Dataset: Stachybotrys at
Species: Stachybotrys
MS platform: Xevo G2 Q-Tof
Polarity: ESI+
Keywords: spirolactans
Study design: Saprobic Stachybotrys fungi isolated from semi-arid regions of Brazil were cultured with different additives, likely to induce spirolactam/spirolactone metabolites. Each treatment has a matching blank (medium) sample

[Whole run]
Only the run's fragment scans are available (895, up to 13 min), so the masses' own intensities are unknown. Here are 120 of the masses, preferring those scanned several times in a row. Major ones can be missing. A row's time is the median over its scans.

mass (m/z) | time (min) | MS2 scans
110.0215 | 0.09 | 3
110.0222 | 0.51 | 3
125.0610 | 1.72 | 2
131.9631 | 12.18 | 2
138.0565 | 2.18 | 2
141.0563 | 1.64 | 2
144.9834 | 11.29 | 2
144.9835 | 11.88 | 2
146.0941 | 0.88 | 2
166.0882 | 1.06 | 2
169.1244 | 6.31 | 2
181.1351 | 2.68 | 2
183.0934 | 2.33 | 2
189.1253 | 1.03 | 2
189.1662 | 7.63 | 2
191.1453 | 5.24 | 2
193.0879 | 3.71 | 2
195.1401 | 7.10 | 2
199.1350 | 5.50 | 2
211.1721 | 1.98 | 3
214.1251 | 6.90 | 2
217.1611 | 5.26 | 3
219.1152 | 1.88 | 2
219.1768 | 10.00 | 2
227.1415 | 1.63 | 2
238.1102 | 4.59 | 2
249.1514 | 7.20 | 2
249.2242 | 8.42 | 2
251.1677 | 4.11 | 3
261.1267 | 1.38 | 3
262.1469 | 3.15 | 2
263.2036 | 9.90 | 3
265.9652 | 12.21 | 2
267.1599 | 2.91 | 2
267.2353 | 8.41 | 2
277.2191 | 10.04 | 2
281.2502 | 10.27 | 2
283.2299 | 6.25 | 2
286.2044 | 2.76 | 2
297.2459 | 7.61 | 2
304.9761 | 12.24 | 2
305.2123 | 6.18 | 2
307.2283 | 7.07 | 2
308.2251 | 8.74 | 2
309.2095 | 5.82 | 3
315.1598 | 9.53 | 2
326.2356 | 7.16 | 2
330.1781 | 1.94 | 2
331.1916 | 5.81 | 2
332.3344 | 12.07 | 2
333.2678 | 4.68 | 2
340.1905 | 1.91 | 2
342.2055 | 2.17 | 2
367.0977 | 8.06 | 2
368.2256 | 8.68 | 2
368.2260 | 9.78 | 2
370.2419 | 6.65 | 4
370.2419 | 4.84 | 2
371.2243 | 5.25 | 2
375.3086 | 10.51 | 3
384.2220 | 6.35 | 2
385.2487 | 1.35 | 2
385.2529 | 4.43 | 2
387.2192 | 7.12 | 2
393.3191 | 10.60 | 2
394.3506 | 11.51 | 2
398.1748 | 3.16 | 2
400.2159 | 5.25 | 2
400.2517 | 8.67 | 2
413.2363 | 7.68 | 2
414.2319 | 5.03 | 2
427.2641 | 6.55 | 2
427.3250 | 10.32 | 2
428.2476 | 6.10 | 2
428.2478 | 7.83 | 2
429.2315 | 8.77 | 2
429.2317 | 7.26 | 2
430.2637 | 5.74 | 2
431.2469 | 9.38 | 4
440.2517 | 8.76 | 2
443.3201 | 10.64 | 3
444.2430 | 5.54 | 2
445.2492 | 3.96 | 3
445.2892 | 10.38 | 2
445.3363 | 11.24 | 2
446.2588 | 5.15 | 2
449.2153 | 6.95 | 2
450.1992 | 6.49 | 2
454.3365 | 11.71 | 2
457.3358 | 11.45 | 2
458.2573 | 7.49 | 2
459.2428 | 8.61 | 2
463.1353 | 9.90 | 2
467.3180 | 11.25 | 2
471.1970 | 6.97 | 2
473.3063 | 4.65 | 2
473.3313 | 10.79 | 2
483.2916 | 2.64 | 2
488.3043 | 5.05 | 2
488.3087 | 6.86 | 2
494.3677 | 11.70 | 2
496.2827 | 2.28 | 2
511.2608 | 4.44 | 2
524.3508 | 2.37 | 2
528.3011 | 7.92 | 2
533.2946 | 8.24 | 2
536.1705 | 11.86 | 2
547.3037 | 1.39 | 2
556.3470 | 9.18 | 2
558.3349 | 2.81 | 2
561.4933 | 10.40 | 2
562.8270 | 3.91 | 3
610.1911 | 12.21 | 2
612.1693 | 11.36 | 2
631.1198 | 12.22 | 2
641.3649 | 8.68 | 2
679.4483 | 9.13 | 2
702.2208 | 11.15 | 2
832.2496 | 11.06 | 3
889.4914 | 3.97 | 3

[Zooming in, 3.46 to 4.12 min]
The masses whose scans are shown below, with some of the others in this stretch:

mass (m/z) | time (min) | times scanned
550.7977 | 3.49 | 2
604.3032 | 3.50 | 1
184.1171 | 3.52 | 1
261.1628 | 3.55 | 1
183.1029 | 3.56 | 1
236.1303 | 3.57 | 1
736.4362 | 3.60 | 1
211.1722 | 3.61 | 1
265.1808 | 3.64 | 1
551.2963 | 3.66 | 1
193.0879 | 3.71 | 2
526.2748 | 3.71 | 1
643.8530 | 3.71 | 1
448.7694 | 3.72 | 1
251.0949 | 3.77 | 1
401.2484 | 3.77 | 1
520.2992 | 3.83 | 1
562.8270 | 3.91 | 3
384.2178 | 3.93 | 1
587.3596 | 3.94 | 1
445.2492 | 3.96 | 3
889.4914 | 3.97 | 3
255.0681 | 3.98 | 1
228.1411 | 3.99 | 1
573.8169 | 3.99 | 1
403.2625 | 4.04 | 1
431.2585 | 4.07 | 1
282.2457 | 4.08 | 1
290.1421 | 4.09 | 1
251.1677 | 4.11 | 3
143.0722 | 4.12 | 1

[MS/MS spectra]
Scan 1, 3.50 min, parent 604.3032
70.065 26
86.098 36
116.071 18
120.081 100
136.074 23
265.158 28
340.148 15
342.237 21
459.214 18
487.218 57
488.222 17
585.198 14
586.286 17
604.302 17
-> Tentative composition C29H42N5O9+.
Annotated peaks:
  70.065 C4H8N+
  116.071 C5H10NO2+
  120.081 C8H10N+
  136.074 C6H8N4+•
  265.158 C19H21O+
  340.148 C15H22N3O6+
  342.237 C17H32N3O4+
  459.214 C24H31N2O7+
  487.218 C24H31N4O7+
  586.286 C29H40N5O8+ (loss of H2O)
  604.302 C29H42N5O9+ (precursor)

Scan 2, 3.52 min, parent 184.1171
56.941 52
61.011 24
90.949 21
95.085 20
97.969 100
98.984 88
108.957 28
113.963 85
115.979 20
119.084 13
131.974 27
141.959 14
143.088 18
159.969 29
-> Tentative composition C10H18NS+. Much of the strong signal is not assigned to this ion.

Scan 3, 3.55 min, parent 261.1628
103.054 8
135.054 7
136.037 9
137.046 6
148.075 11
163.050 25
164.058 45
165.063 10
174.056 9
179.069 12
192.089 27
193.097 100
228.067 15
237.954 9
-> Tentative composition C15H21N2O2+.
Possible structures for C15H20N2O2 [M+H]+ (probability):
  4-cyclopentyl-8-ethoxy-1,3-dihydroquinoxalin-2-one, CCOc1cccc2c1NC(=O)CN2C1CCCC1 18%
  something else 82%
Annotated peaks:
  103.054 C8H7+
  148.075 C9H10NO+
  163.050 C8H7N2O2+ (loss of C7H14)
  164.058 C8H8N2O2+•
  192.089 C10H12N2O2+•
  193.097 C10H13N2O2+ (loss of C5H8)

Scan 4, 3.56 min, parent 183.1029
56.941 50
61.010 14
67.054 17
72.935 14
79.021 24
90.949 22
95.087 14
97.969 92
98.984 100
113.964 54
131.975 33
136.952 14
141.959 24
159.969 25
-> Tentative composition C10H15O3+. Much of the strong signal is not assigned to this ion.

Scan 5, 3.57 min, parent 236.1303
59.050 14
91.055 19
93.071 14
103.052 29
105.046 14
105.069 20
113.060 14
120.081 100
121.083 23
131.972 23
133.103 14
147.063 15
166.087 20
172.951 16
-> C13H18NO3+; most likely C13H17NO3 as [M+H]+. No structure assigned. Much of the strong signal is not assigned to this ion.

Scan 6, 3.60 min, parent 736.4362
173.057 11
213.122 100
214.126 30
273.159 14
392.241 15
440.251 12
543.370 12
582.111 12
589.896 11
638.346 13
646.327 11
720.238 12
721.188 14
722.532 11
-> No annotation.

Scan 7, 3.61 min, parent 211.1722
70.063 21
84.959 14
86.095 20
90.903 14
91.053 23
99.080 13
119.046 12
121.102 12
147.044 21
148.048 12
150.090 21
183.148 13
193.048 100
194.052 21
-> No annotation.

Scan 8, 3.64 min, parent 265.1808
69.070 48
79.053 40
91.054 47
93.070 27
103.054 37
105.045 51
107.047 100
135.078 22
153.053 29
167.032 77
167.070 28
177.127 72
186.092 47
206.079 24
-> By mass alone: 103.054 C8H7+, 93.070 C7H9+, 91.054 C7H7+, 69.070 C5H9+. Commonly read as 91.054 (benzyl or tropylium), though other structures fit.

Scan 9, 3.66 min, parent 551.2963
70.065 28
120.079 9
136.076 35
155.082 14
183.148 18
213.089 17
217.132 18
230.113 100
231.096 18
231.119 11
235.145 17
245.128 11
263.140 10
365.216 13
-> By mass alone: 136.076 C8H10NO+, 70.065 C4H8N+. Commonly read as 136.076 (tyrosine immonium), 70.065 (proline immonium), though other structures fit.

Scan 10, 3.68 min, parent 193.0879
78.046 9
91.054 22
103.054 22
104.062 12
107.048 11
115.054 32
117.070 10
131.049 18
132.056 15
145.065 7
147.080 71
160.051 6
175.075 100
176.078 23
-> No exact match. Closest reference: 6-hydroxy-8-methoxy-3-methyl-3,4-dihydroisocoumarin, COc1cc(O)cc2c1C(=O)OC(C)C2 ([M+H]+ 209.0808), shifted by -15.9949 (-O). 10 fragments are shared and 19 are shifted. Formula C11H12O3, [M+H]+. Likely change: one oxygen fewer (a deoxy form). The link is tentative.
Annotated peaks:
  91.054 C7H7+
  103.054 C8H7+ (loss of C3H6O3)
  104.062 C8H8+•
  107.048 C7H7O+ (loss of C4H6O2)
  115.054 C9H7+ (loss of C2H6O3)
  117.070 C9H9+ (loss of C2H4O3)
  131.049 C9H7O+ (loss of C2H6O2)
  132.056 C9H8O+•
  145.065 C10H9O+ (loss of CH4O2)
  147.080 C10H11O+ (loss of CH2O2)
  175.075 C11H11O2+ (loss of H2O)

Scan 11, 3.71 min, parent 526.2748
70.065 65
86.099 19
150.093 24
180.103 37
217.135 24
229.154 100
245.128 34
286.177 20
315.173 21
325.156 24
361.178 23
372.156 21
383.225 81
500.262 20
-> By mass alone: 70.065 C4H8N+. Commonly read as 70.065 (proline immonium), though other structures fit.

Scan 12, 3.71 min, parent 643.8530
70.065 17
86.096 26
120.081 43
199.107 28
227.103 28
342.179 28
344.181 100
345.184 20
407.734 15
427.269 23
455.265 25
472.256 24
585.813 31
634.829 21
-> By mass alone: 120.081 C8H10N+, 86.096 C5H12N+, 70.065 C4H8N+. Commonly read as 120.081 (phenylalanine immonium), 86.096 (leucine or isoleucine immonium), 70.065 (proline immonium), though other structures fit.

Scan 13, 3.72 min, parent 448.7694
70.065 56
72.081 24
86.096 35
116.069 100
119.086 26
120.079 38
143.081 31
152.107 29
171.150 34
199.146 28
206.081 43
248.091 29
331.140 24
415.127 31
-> By mass alone: 143.081 C6H11N2O2+, 119.086 C9H11+, 86.096 C5H12N+, 72.081 C4H10N+, 70.065 C4H8N+. Commonly read as 86.096 (leucine or isoleucine immonium), 70.065 (proline immonium), though other structures fit.

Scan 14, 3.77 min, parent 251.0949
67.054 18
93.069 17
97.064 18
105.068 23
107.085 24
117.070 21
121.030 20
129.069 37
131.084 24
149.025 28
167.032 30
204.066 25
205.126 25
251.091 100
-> Tentative composition C13H15O5+. A better scan would help confirm this.

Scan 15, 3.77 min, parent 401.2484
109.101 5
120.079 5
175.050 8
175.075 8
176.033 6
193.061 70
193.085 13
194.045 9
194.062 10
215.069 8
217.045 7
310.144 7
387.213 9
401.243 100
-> C23H33N2O4+; most likely C23H32N2O4 as [M+H]+. No structure assigned. A better scan would help confirm this.
Annotated peaks:
  109.101 C8H13+
  175.050 C9H7N2O2+
  175.075 C11H11O2+
  176.033 C9H6NO3+
  193.061 C9H9N2O3+
  193.085 C11H13O3+
  194.045 C9H8NO4+
  215.069 C13H11O3+
  401.243 C23H33N2O4+ (precursor)

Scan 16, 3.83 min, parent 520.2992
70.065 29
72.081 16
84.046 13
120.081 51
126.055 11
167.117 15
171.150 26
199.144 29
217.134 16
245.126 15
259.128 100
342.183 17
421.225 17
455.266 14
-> By mass alone: 171.150 C9H19N2O+, 126.055 C6H8NO2+, 120.081 C8H10N+, 72.081 C4H10N+, 70.065 C4H8N+. Commonly read as 120.081 (phenylalanine immonium), 70.065 (proline immonium), though other structures fit.

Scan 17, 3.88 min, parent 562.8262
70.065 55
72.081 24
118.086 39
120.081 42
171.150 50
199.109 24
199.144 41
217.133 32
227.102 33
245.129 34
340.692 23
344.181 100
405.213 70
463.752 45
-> By mass alone: 171.150 C9H19N2O+, 120.081 C8H10N+, 118.086 C5H12NO2+, 72.081 C4H10N+, 70.065 C4H8N+. Commonly read as 120.081 (phenylalanine immonium), 70.065 (proline immonium), though other structures fit.

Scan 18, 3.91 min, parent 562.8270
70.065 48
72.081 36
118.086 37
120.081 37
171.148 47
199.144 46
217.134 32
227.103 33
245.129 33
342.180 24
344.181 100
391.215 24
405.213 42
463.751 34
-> By mass alone: 120.081 C8H10N+, 118.086 C5H12NO2+, 72.081 C4H10N+, 70.065 C4H8N+. Commonly read as 120.081 (phenylalanine immonium), 70.065 (proline immonium), though other structures fit.

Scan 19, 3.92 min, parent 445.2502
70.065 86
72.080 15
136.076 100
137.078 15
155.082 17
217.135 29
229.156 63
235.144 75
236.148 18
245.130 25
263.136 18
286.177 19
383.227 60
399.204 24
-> Neutral losses: C2H6O to 399.204. By mass alone: 136.076 C8H10NO+, 72.080 C4H10N+, 70.065 C4H8N+. Commonly read as 136.076 (tyrosine immonium), 70.065 (proline immonium), though other structures fit.

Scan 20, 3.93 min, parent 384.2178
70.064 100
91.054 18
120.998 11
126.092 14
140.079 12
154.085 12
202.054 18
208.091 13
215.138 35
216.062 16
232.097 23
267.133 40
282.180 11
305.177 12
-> By mass alone: 126.092 C7H12NO+, 91.054 C7H7+, 70.064 C4H8N+. Commonly read as 91.054 (benzyl or tropylium), 70.064 (proline immonium), though other structures fit.

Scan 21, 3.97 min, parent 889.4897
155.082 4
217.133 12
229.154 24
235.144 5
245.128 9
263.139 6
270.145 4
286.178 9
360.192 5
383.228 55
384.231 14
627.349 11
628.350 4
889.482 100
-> [M+H]+ of C46H64N8O10; a weak lead is CCC(C)C(NC(=O)C1CCCN1C(=O)CNC(=O)C1CCCN1C(=O)C(Cc1ccccc1)NC(=O)C1CCCN1C(=O)C(Cc1ccc(O)cc1)NC(=O)C(N)C(C)C)C(=O)O or something close to it. Class: Carboxylic acids and derivatives.
Possible structures for C46H64N8O10 [M+H]+ (probability):
  CCC(C)C(NC(=O)C1CCCN1C(=O)CNC(=O)C1CCCN1C(=O)C(Cc1ccccc1)NC(=O)C1CCCN1C(=O)C(Cc1ccc(O)cc1)NC(=O)C(N)C(C)C)C(=O)O 38%
  something else 62%
Annotated peaks:
  155.082 C7H11N2O2+
  217.133 C13H17N2O+
  229.154 C11H21N2O3+
  235.144 C13H19N2O2+
  245.128 C14H17N2O2+
  263.139 C14H19N2O3+
  889.482 C46H65N8O10+ (precursor)

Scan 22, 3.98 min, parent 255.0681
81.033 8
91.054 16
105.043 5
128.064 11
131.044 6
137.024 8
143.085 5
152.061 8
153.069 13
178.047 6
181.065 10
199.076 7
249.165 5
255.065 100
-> [M+H]+ of C15H10O4; probably Daidzein, O=c1c(-c2ccc(O)cc2)coc2cc(O)ccc12 or a near isomer.

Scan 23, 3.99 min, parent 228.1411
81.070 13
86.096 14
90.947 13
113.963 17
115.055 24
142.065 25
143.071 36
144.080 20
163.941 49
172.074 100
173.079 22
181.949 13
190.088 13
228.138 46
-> C15H18NO+; most likely C15H17NO as [M+H]+. No structure assigned. Much of the strong signal is not assigned to this ion.

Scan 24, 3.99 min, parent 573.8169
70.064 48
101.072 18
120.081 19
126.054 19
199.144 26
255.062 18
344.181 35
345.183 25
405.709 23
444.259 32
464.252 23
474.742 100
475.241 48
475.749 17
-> By mass alone: 120.081 C8H10N+, 101.072 C4H9N2O+, 70.064 C4H8N+. Commonly read as 120.081 (phenylalanine immonium), 70.064 (proline immonium), though other structures fit.

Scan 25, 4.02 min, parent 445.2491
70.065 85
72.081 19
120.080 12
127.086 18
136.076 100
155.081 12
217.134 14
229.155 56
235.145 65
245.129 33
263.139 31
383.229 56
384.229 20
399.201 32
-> Tentative formulas, best first: C23H33N4O5+, score 0.14. Neutral losses: C2H6O to 399.201. By mass alone: 120.080 C8H10N+, 72.081 C4H10N+, 70.065 C4H8N+. Commonly read as 70.065 (proline immonium), though other structures fit.

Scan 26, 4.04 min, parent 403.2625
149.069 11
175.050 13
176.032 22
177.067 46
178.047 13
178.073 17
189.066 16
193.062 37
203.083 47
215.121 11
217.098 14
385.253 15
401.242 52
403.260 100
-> C23H35N2O4+; most likely C23H34N2O4 as [M+H]+. No structure assigned.

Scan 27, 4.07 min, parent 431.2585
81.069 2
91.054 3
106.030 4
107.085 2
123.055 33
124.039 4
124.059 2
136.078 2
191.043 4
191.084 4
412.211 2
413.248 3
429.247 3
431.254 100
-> By mass alone: 107.085 C8H11+, 91.054 C7H7+, 81.069 C6H9+.

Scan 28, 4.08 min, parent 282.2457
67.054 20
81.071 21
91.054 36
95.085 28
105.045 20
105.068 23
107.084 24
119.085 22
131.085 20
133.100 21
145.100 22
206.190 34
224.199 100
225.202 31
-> Tentative composition C17H32NO2+.
Annotated peaks:
  67.054 C5H7+
  91.054 C7H7+
  95.085 C7H11+
  107.084 C8H11+
  119.085 C9H11+
  131.085 C10H11+
  133.100 C10H13+
  145.100 C11H13+
  206.190 C14H24N+ (loss of C3H8O2)
  224.199 C14H26NO+ (loss of C3H6O)

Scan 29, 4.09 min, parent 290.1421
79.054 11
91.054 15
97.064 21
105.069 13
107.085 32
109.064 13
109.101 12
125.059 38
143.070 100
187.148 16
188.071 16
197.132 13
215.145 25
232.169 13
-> C16H20NO4+; most likely C16H19NO4 as [M+H]+. No structure assigned.
Annotated peaks:
  79.054 C6H7+
  91.054 C7H7+
  97.064 C6H9O+
  105.069 C8H9+
  107.085 C8H11+
  109.064 C7H9O+
  109.101 C8H13+
  125.059 C7H9O2+
  143.070 C7H11O3+
  187.148 C14H19+
  188.071 C11H10NO2+
  197.132 C15H17+ (loss of CH3NO4)

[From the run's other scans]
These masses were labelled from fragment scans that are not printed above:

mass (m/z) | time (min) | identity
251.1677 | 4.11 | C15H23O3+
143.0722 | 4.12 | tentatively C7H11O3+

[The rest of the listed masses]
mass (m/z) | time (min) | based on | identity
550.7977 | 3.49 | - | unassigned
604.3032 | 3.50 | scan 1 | tentatively C29H42N5O9+
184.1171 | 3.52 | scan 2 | tentatively C10H18NS+ (the spectrum may be mixed)
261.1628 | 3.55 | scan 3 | tentatively C15H21N2O2+
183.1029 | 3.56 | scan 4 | tentatively C10H15O3+ (the spectrum may be mixed)
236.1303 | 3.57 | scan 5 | probably C13H17NO3 [M+H]+ (the spectrum may be mixed)
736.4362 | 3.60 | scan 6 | unassigned
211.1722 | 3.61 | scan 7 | unassigned
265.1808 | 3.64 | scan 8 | unassigned
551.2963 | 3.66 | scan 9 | unassigned
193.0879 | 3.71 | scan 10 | probably C11H12O3 [M+H]+
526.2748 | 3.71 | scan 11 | unassigned
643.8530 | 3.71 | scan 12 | unassigned
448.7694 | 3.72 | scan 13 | unassigned
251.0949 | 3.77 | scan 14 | tentatively C13H15O5+
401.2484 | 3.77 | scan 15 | probably C23H32N2O4 [M+H]+
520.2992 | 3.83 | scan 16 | unassigned
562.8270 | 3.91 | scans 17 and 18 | unassigned
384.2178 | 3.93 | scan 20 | unassigned
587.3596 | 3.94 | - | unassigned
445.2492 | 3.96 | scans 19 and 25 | unassigned
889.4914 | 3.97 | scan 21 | tentatively CCC(C)C(NC(=O)C1CCCN1C(=O)CNC(=O)C1CCCN1C(=O)C(Cc1ccccc1)NC(=O)C1CCCN1C(=O)C(Cc1ccc(O)cc1)NC(=O)C(N)C(C)C)C(=O)O or an isomer, C46H64N8O10 [M+H]+
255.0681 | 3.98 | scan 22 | likely Daidzein or an isomer, C15H10O4 [M+H]+
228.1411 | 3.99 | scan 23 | probably C15H17NO [M+H]+ (the spectrum may be mixed)
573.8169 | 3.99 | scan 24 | unassigned
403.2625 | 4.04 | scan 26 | probably C23H34N2O4 [M+H]+
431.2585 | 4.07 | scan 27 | unassigned
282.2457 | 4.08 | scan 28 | tentatively C17H32NO2+
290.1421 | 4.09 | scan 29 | probably C16H19NO4 [M+H]+